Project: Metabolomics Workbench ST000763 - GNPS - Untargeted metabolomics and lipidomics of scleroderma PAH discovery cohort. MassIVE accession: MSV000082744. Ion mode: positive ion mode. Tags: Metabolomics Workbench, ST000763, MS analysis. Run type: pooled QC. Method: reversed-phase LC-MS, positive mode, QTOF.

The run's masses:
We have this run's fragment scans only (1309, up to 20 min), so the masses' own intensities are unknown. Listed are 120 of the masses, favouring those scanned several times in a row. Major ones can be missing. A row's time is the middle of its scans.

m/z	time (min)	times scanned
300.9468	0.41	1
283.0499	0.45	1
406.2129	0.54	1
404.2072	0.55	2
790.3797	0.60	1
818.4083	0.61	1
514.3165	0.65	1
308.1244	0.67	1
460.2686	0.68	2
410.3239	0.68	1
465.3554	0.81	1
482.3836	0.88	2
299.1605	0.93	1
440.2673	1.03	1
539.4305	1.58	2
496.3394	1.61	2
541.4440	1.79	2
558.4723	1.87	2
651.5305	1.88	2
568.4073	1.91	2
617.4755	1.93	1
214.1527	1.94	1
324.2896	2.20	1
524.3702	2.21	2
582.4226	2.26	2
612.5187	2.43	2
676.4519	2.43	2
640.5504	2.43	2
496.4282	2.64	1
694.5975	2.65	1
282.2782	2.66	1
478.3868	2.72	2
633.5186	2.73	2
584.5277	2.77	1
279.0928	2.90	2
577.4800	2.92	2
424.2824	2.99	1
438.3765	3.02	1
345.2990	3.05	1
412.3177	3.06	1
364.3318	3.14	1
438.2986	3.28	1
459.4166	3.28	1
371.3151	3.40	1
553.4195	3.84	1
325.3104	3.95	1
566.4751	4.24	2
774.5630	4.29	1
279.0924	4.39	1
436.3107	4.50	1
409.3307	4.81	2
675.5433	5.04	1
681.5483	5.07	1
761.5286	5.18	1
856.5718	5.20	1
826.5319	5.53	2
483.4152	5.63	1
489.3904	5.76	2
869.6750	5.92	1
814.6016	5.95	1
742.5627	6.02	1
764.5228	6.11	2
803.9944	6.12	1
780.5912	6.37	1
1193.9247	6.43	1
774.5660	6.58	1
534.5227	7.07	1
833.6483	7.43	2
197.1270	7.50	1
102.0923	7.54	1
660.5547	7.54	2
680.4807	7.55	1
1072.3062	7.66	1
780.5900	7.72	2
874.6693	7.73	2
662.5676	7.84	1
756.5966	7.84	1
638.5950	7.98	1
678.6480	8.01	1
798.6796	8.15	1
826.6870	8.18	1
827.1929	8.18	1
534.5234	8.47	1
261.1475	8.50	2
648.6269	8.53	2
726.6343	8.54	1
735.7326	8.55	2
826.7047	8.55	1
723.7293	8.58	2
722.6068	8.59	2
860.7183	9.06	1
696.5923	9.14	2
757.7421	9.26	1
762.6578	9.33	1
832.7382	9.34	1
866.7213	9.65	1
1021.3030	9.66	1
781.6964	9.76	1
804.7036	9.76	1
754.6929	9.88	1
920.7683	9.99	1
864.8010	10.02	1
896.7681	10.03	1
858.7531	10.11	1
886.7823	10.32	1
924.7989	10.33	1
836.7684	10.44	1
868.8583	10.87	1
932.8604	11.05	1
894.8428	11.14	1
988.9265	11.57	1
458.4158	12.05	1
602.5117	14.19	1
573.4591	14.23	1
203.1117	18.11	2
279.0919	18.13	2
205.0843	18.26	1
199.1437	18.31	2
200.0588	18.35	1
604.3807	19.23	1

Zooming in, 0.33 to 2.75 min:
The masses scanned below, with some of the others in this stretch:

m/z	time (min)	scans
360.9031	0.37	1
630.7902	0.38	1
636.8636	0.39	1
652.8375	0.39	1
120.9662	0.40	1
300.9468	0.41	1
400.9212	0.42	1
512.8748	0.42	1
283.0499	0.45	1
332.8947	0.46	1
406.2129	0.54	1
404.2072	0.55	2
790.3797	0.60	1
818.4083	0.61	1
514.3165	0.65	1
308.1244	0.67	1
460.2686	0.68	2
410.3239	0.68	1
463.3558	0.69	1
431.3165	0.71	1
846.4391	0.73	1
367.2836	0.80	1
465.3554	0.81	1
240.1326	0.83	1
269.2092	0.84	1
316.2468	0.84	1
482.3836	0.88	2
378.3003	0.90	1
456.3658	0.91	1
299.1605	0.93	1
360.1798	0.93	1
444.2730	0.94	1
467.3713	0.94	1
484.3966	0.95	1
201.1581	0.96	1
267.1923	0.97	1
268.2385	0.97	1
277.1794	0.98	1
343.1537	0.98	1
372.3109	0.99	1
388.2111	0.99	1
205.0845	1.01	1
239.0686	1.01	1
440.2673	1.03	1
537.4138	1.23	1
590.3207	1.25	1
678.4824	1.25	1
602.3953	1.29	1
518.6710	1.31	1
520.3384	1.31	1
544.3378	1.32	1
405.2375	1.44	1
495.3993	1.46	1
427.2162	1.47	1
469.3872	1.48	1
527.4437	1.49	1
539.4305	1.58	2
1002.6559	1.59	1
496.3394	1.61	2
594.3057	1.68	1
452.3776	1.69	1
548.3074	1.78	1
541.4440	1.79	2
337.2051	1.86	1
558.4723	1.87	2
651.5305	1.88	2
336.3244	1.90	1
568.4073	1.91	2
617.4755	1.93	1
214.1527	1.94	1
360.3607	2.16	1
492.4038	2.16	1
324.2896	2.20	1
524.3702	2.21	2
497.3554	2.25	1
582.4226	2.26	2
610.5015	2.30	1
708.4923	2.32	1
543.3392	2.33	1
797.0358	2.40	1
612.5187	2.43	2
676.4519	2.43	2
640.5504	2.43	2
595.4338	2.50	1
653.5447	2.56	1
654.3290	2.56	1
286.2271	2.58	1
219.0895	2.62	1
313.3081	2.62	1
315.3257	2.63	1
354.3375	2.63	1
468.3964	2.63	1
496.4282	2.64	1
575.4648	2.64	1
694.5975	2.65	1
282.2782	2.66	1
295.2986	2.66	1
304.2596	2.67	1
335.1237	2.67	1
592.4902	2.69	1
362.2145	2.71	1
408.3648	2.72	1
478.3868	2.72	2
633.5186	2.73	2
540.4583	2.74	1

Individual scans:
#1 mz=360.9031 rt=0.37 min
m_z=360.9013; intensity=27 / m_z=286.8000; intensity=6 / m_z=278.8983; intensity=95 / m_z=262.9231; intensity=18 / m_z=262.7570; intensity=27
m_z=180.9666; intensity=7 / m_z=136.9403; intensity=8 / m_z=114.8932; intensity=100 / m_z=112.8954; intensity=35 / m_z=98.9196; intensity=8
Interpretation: Reads as inorganic or metal-containing ion. (p = 0.80)

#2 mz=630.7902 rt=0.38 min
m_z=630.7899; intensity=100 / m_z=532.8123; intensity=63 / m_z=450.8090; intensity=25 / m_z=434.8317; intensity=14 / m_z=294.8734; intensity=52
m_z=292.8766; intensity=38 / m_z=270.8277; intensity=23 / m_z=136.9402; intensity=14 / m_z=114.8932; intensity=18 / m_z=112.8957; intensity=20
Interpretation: Reads as inorganic or metal-containing ion. (p = 0.80)

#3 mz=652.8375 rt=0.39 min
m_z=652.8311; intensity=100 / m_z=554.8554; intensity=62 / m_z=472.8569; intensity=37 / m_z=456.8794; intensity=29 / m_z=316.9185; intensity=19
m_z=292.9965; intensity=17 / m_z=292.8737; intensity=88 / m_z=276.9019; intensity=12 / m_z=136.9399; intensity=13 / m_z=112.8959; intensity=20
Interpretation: Reads as inorganic or metal-containing ion. (p = 0.80)

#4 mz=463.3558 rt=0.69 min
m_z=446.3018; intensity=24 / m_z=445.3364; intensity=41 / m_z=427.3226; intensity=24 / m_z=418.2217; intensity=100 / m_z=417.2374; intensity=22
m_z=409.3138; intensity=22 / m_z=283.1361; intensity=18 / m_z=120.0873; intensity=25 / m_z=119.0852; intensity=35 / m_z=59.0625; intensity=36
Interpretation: By mass alone: 119.0852 C9H11+. Formula: undetermined. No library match.

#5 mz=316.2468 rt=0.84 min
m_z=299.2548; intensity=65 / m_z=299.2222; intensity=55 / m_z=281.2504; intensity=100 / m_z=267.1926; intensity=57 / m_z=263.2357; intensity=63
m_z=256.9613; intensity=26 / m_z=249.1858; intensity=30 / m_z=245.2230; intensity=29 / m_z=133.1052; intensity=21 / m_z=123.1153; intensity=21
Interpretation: Losses from the precursor: NH3 to 299.2222. Formula: undetermined. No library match.

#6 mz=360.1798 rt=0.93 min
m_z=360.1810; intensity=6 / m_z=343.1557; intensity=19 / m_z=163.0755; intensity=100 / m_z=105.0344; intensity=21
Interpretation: [M+NH4]+ of C20H22O5; a weak lead is Di(propylene glycol) dibenzoate, CC(COCC(C)OC(=O)c1ccccc1)OC(=O)c1ccccc1 or something close to it. (p = 0.58).
Annotated peaks: 105.0344 C7H5O+; 163.0755 C10H11O2+ (loss of C10H15NO3); 343.1557 C20H23O5+ (loss of NH3); 360.1810 precursor
Possible structures for C20H22O5 [M+NH4]+ (probability): Di(propylene glycol) dibenzoate, CC(COCC(C)OC(=O)c1ccccc1)OC(=O)c1ccccc1: 0.40; 3-(3-benzoyloxypropoxy)propyl benzoate, O=C(OCCCOCCCOC(=O)c1ccccc1)c1ccccc1: 0.08; 2-(2-benzoyloxypropoxy)propyl benzoate, CC(COC(=O)c1ccccc1)OCC(C)OC(=O)c1ccccc1: 0.04; 2-(1-benzoyloxypropan-2-yloxy)propyl benzoate, CC(COC(=O)c1ccccc1)OC(C)COC(=O)c1ccccc1: 0.03; not listed: 0.45

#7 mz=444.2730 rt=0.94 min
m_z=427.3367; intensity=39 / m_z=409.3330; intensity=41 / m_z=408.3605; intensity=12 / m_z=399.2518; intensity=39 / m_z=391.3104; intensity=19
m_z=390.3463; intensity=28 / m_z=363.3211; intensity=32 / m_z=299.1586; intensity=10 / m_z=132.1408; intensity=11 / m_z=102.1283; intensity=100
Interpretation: Losses from the precursor: CH3NO to 399.2518. By mass alone: 102.1283 C6H16N+. Formula: undetermined. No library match.

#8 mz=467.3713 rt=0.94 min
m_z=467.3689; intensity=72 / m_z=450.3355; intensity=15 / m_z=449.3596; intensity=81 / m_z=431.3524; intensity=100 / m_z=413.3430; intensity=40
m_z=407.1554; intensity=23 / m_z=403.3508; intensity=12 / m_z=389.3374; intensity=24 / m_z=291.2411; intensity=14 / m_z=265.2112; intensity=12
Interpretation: Losses from the precursor: 2 H2O to 431.3524, 3 H2O to 413.3430. Formula: undetermined. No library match.

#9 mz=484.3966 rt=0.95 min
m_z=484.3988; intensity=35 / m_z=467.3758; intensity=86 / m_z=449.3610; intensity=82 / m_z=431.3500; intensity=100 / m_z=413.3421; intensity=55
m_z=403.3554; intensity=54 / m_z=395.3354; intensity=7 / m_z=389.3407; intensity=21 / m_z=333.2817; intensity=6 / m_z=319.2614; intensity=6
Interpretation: Best ion formula, uncertain: C28H54NO5+. (p = 0.69).
Annotated peaks: 389.3407 C26H45O2+; 403.3554 C27H47O2+; 413.3421 C28H45O2+; 431.3500 C28H47O3+ (loss of 2 H2O + NH3); 449.3610 C28H49O4+ (loss of H2O + NH3); 467.3758 C28H51O5+ (loss of NH3); 484.3988 precursor

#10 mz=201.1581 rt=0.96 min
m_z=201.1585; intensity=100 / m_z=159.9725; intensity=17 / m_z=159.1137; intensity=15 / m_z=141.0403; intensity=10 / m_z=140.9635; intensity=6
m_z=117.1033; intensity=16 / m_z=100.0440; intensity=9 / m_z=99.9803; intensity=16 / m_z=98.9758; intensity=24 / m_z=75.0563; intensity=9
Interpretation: Formula: undetermined. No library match.

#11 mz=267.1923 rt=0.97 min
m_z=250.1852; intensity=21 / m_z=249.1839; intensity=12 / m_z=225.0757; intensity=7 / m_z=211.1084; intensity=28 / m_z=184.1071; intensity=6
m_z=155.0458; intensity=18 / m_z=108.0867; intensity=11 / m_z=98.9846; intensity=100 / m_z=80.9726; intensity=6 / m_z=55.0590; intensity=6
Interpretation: Tentative formulas, best first: C14H28NaO3+ 0.09. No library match.

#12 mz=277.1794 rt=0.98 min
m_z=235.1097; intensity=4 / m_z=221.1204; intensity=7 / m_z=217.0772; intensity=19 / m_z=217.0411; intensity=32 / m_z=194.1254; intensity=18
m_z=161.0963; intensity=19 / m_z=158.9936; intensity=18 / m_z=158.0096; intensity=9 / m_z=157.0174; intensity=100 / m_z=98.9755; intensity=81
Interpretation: Probably not a sample metabolite as such: calcium adduct ion, CaC11H29N2O3+. (p = 0.70)

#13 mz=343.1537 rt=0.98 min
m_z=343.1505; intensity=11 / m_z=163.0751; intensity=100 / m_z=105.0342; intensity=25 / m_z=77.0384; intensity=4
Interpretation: Elutes with scan 6, and the two masses fit one molecule, C20H22O5, as [M+NH4]+ there and [M+H]+ here. Tentatively Di(propylene glycol) dibenzoate, CC(COCC(C)OC(=O)c1ccccc1)OC(=O)c1ccccc1 (C20H22O5, [M+H]+). (p = 0.69).
Annotated peaks: 105.0342 C7H5O+; 163.0751 C10H11O2+ (loss of C10H12O3); 343.1505 precursor
Possible structures for C20H22O5 [M+H]+ (probability): Di(propylene glycol) dibenzoate, CC(COCC(C)OC(=O)c1ccccc1)OC(=O)c1ccccc1: 0.69; 2-(2-benzoyloxypropoxy)propyl benzoate, CC(COC(=O)c1ccccc1)OCC(C)OC(=O)c1ccccc1: 0.09; 3-(3-benzoyloxypropoxy)propyl benzoate, O=C(OCCCOCCCOC(=O)c1ccccc1)c1ccccc1: 0.08; 2-(1-benzoyloxypropan-2-yloxy)propyl benzoate, CC(COC(=O)c1ccccc1)OC(C)COC(=O)c1ccccc1: 0.08; not listed: 0.06

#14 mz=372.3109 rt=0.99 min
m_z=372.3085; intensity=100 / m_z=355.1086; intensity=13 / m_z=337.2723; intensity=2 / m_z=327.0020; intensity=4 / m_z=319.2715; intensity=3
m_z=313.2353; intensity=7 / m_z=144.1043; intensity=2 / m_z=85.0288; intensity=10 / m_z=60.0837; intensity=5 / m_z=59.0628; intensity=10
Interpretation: Ion formula C21H42NO4+; adduct and structure open.

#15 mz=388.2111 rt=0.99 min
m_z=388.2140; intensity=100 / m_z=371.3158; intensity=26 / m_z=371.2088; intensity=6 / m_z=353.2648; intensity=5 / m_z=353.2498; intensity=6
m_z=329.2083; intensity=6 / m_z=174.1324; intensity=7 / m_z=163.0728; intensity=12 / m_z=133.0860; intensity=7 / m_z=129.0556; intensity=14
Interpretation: By mass alone: 129.0556 C6H9O3+. Formula: undetermined. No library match.

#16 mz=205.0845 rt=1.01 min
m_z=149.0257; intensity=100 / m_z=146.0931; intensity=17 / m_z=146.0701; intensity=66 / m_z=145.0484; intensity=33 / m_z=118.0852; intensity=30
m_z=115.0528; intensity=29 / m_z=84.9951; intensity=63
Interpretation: Ion formula C12H13O3+; adduct and structure open. A better scan would help confirm this.

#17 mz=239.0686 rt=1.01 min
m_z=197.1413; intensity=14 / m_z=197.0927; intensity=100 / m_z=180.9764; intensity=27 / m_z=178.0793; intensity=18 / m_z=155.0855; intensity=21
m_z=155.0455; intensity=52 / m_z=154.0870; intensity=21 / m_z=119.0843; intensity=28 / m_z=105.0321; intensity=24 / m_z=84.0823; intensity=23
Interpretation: By mass alone: 155.0855 C12H11+. Formula: undetermined. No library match.

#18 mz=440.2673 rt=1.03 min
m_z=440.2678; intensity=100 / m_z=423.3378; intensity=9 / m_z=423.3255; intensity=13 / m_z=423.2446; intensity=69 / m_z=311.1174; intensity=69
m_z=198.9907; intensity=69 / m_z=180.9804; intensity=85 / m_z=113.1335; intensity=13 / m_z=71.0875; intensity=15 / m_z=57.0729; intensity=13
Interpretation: Likely Docusate, CCCCC(CC)COC(=O)CC(C(=O)OCC(CC)CCCC)S(=O)(=O)O (C20H38O7S, [M+NH4]+). (p = 0.77).
Annotated peaks: 113.1335 C8H17+ from *CC(CC)CCCC; 180.9804 C4H5O6S+; 198.9907 C4H7O7S+; 311.1174 C12H23O7S+ (loss of C8H19N); 440.2678 precursor
Possible structures for C20H38O7S [M+NH4]+ (probability): Docusate, CCCCC(CC)COC(=O)CC(C(=O)OCC(CC)CCCC)S(=O)(=O)O: 0.77; 1,4-dioctoxy-1,4-dioxobutane-2-sulfonic acid, CCCCCCCCOC(=O)CC(C(=O)OCCCCCCCC)S(=O)(=O)O: 0.04; not listed: 0.19

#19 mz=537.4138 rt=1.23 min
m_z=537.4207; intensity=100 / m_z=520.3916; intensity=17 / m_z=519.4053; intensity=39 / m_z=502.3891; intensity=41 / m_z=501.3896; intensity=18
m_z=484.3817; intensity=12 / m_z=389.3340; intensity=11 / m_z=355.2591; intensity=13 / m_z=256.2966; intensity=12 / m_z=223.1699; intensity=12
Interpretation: Losses from the precursor: H2O to 519.4053. Formula: undetermined. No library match.

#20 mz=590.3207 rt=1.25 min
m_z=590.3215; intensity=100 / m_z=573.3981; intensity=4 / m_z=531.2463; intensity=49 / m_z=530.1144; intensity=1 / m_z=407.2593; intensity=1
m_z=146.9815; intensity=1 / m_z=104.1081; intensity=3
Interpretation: Likely the lipid LPC 22:6 (C30H50NO7P, [M+Na]+). (p = 0.74).
Annotated peaks: 104.1081 C5H14NO+; 531.2463 C27H41NaO7P+ (loss of C3H9N); 590.3215 precursor

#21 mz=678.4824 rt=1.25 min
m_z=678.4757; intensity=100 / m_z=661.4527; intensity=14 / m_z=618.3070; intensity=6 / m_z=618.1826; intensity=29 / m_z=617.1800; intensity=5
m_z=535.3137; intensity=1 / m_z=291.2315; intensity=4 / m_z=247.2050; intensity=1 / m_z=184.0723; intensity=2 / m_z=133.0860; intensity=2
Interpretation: Best ion formula, uncertain: C35H68NO11+.

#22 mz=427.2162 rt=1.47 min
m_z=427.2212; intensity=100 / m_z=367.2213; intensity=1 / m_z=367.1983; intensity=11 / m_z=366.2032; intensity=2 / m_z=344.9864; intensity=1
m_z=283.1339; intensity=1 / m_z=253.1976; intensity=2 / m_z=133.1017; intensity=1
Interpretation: By mass alone: 133.1017 C10H13+. Tentative formulas, best first: C23H31N4O2S+ 0.14. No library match.

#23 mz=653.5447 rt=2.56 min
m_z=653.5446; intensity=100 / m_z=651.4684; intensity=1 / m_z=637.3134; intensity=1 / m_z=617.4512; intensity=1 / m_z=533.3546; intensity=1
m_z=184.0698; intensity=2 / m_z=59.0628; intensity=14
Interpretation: Ion formula C38H73N2O6+; adduct and structure open. Another ion of the same compound would help confirm this.

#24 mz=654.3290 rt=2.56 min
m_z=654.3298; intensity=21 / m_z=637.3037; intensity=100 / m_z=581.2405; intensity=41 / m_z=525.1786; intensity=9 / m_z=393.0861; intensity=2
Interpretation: Tentatively CC(C)(C)c1ccc(OP2(=O)OCC3(CO2)COP(=O)(Oc2ccc(C(C)(C)C)cc2C(C)(C)C)OC3)c(C(C)(C)C)c1 (C33H50O8P2, [M+NH4]+). (p = 0.63).
Annotated peaks: 525.1786 C25H35O8P2+ (loss of C8H19N); 581.2405 C29H43O8P2+ (loss of C4H11N); 637.3037 C33H51O8P2+ (loss of NH3); 654.3298 precursor
Possible structures for C33H50O8P2 [M+NH4]+ (probability): CC(C)(C)c1ccc(OP2(=O)OCC3(CO2)COP(=O)(Oc2ccc(C(C)(C)C)cc2C(C)(C)C)OC3)c(C(C)(C)C)c1: 0.63; not listed: 0.37

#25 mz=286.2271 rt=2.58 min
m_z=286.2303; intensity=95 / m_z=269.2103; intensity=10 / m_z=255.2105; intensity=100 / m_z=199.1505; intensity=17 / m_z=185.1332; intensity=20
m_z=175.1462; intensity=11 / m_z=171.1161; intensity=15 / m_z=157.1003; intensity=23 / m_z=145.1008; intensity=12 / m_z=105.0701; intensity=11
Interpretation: By mass alone: 171.1161 C13H15+, 145.1008 C11H13+, 105.0701 C8H9+. Formula: undetermined. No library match.

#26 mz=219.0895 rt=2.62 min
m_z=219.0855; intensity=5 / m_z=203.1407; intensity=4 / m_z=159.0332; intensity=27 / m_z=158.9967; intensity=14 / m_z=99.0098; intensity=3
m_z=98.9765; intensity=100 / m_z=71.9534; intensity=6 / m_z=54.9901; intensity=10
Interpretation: Reads as metal adduct ion. (p = 0.71)

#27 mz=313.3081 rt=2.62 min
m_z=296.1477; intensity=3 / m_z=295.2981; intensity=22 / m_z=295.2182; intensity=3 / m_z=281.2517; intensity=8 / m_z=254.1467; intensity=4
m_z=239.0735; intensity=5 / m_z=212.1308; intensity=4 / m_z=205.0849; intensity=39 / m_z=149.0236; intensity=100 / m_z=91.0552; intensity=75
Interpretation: Best ion formula, uncertain: C20H41O2+.

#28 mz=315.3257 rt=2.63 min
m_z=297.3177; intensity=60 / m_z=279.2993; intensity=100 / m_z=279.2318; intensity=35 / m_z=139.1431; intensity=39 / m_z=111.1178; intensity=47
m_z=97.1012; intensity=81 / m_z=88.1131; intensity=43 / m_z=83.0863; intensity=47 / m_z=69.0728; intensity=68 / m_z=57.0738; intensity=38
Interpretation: By mass alone: 111.1178 C8H15+, 97.1012 C7H13+, 88.1131 C5H14N+, 83.0863 C6H11+. Formula: undetermined. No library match.

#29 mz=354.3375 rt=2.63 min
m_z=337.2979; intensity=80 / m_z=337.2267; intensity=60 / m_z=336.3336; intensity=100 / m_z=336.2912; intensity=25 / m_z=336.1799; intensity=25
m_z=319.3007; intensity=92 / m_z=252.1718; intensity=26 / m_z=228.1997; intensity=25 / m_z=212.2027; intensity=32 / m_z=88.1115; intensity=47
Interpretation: Best ion formula, uncertain: C22H44NO2+. A better scan would help confirm this.

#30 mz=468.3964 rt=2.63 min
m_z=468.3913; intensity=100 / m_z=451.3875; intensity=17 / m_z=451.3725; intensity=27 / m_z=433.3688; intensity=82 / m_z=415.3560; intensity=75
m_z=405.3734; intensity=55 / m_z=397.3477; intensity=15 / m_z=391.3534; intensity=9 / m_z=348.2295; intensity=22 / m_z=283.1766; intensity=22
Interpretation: Losses from the precursor: NH3 to 451.3725. Formula: undetermined. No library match.

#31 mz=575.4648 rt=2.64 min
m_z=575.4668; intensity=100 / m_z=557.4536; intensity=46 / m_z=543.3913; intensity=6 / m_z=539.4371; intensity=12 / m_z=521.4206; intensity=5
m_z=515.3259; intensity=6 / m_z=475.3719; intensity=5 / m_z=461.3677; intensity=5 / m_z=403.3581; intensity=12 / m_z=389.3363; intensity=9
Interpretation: Best ion formula, uncertain: C36H63O5+. A better scan would help confirm this. (p = 0.76).
Annotated peaks: 403.3581 C27H47O2+ (loss of C9H16O3); 521.4206 C32H57O5+ (loss of C4H6); 557.4536 C36H61O4+ (loss of H2O); 575.4668 precursor

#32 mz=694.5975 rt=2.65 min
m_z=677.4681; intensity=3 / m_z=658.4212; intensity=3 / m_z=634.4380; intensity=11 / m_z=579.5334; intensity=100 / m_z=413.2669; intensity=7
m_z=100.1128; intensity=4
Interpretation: Tentative formulas, best first: C42H80NO6+ 0.23. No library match.

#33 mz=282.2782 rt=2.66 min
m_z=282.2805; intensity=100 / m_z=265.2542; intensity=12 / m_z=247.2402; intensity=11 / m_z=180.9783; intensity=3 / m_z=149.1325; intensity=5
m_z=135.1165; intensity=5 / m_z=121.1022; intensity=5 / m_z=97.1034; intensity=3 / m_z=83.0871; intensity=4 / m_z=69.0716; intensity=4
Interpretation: Likely the lipid FA 18:1 amide (C18H35NO, [M+H]+).

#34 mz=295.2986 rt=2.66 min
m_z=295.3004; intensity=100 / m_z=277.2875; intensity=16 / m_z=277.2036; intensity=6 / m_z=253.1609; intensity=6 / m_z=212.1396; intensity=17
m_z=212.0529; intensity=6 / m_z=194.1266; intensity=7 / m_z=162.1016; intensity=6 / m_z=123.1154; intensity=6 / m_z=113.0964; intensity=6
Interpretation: By mass alone: 113.0964 C7H13O+. Formula: undetermined. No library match.

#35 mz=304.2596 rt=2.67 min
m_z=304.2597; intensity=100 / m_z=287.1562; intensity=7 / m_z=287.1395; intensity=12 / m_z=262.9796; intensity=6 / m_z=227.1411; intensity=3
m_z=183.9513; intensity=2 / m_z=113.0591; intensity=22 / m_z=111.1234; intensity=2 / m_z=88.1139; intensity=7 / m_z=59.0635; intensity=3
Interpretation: Comes out with scan 33, and together they fit one molecule, C18H35NO, as [M+H]+ there and [M+Na]+ here. So this ion is probably C18H35NNaO+.

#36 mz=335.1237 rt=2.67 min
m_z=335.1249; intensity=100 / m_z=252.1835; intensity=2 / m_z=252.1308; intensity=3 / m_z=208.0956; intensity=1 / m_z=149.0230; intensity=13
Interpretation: [M+Na]+ of C19H20O4; a weak lead is Benzyl butyl phthalate, CCCCOC(=O)c1ccccc1C(=O)OCc1ccccc1 or something close to it. Another ion of the same compound would help confirm this. (p = 0.69).
Annotated peaks: 149.0230 C8H5O3+ (loss of C11H15NaO); 335.1249 precursor

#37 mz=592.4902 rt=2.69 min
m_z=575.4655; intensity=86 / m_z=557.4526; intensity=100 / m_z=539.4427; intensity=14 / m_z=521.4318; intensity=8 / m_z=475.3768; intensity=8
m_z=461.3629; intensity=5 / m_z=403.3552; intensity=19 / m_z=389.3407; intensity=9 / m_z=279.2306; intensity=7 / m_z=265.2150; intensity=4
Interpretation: C36H66NO5+; most likely C36H62O5 as [M+NH4]+. No structure assigned.

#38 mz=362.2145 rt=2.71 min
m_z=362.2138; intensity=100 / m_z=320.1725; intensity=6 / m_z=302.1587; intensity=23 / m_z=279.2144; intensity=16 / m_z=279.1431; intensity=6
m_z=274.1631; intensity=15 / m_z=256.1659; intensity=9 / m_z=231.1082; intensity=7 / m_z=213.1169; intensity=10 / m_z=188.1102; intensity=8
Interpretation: Tentative formulas, best first: C21H32NO2S+ 0.13. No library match.

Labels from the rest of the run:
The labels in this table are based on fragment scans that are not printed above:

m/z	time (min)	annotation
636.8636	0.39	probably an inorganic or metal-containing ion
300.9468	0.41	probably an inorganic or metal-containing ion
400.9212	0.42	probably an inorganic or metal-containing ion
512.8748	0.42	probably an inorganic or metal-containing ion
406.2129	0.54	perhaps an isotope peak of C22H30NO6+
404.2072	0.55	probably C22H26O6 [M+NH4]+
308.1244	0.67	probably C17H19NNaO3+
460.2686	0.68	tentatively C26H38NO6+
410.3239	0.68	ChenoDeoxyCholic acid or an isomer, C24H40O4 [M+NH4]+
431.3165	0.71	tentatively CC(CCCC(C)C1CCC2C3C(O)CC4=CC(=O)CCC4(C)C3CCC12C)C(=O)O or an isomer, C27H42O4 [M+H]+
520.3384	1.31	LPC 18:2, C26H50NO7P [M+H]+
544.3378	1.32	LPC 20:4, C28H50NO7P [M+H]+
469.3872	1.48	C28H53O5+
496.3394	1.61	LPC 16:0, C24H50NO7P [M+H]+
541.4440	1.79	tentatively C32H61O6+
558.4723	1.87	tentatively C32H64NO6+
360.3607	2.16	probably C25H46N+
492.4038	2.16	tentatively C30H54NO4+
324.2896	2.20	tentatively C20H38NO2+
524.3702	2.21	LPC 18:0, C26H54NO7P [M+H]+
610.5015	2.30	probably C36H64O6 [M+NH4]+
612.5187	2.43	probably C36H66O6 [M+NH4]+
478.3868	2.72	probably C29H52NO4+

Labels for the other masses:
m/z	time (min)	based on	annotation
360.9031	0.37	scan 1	probably an inorganic or metal-containing ion
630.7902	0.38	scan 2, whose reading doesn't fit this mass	no label
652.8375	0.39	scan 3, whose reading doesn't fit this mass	no label
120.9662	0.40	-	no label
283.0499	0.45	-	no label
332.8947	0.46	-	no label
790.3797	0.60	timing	probably [2M+NH4]+ of the molecule that gives 404.2072 (C22H26O6)
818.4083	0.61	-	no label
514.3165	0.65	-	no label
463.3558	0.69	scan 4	no label
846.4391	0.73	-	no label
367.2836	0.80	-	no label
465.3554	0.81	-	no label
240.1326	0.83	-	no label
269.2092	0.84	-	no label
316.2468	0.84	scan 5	no label
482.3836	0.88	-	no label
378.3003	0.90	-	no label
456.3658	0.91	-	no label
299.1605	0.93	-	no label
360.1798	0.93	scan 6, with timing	probably [M+NH4]+ of the molecule that gives 343.1537 (tentatively Di(propylene glycol) dibenzoate), usually a lab contaminant
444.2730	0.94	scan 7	no label
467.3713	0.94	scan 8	no label
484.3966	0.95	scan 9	tentatively C28H54NO5+
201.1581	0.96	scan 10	no label
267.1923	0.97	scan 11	no label
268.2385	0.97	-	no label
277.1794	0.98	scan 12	probably a calcium adduct ion
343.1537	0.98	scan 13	tentatively Di(propylene glycol) dibenzoate, C20H22O5 [M+H]+, usually a lab contaminant
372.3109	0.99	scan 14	probably C21H42NO4+
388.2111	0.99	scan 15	no label
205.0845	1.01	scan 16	probably C12H13O3+
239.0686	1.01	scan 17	no label
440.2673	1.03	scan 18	likely Docusate, C20H38O7S [M+NH4]+, usually a lab contaminant
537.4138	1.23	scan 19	no label
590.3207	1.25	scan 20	likely LPC 22:6, C30H50NO7P [M+Na]+
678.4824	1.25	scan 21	tentatively C35H68NO11+
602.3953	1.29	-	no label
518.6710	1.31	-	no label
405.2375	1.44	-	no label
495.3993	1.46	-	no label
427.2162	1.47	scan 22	no label
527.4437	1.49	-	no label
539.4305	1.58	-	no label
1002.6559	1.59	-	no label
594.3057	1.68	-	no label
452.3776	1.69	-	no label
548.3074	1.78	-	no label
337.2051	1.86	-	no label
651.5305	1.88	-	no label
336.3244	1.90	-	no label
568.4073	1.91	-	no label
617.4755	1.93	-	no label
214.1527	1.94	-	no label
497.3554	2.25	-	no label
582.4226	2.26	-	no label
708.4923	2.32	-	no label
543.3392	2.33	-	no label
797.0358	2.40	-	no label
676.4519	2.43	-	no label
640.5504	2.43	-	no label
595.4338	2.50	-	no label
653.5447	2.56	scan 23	probably C38H73N2O6+
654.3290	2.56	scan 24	tentatively CC(C)(C)c1ccc(OP2(=O)OCC3(CO2)COP(=O)(Oc2ccc(C(C)(C)C)cc2C(C)(C)C)OC3)c(C(C)(C)C)c1, C33H50O8P2 [M+NH4]+, usually a lab contaminant
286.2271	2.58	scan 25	no label
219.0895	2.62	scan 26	probably a metal adduct ion
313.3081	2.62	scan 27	tentatively C20H41O2+
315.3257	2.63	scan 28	no label
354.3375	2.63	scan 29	tentatively C22H44NO2+
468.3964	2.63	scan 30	no label
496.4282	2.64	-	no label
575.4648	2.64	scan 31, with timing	probably [M+H]+ of the molecule that gives 592.4902 (C36H62O5)
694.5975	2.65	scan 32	no label
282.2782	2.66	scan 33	likely FA 18:1 amide, C18H35NO [M+H]+, usually a lab contaminant
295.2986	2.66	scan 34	no label
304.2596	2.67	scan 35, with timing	probably [M+Na]+ of the molecule that gives 282.2782 (likely FA 18:1 amide), usually a lab contaminant
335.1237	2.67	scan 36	tentatively Benzyl butyl phthalate or an isomer, C19H20O4 [M+Na]+, usually a lab contaminant
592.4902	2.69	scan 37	probably C36H62O5 [M+NH4]+
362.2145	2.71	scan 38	no label
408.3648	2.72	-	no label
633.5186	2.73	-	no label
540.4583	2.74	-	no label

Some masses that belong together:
- At 0.55 min, 2 masses probably come from one molecule, C22H26O6: 404.2072 [M+NH4]+ and 790.3797 [2M+NH4]+.
- At 0.98 min, 2 masses probably come from one molecule, tentatively Di(propylene glycol) dibenzoate (C20H22O5), usually a lab contaminant: 343.1537 [M+H]+ and 360.1798 [M+NH4]+.
- At 2.66 min, 2 masses probably come from one molecule, likely FA 18:1 amide (C18H35NO), usually a lab contaminant: 282.2782 [M+H]+ and 304.2596 [M+Na]+.
- At 2.69 min, 2 masses probably come from one molecule, C36H62O5: 592.4902 [M+NH4]+ and 575.4648 [M+H]+.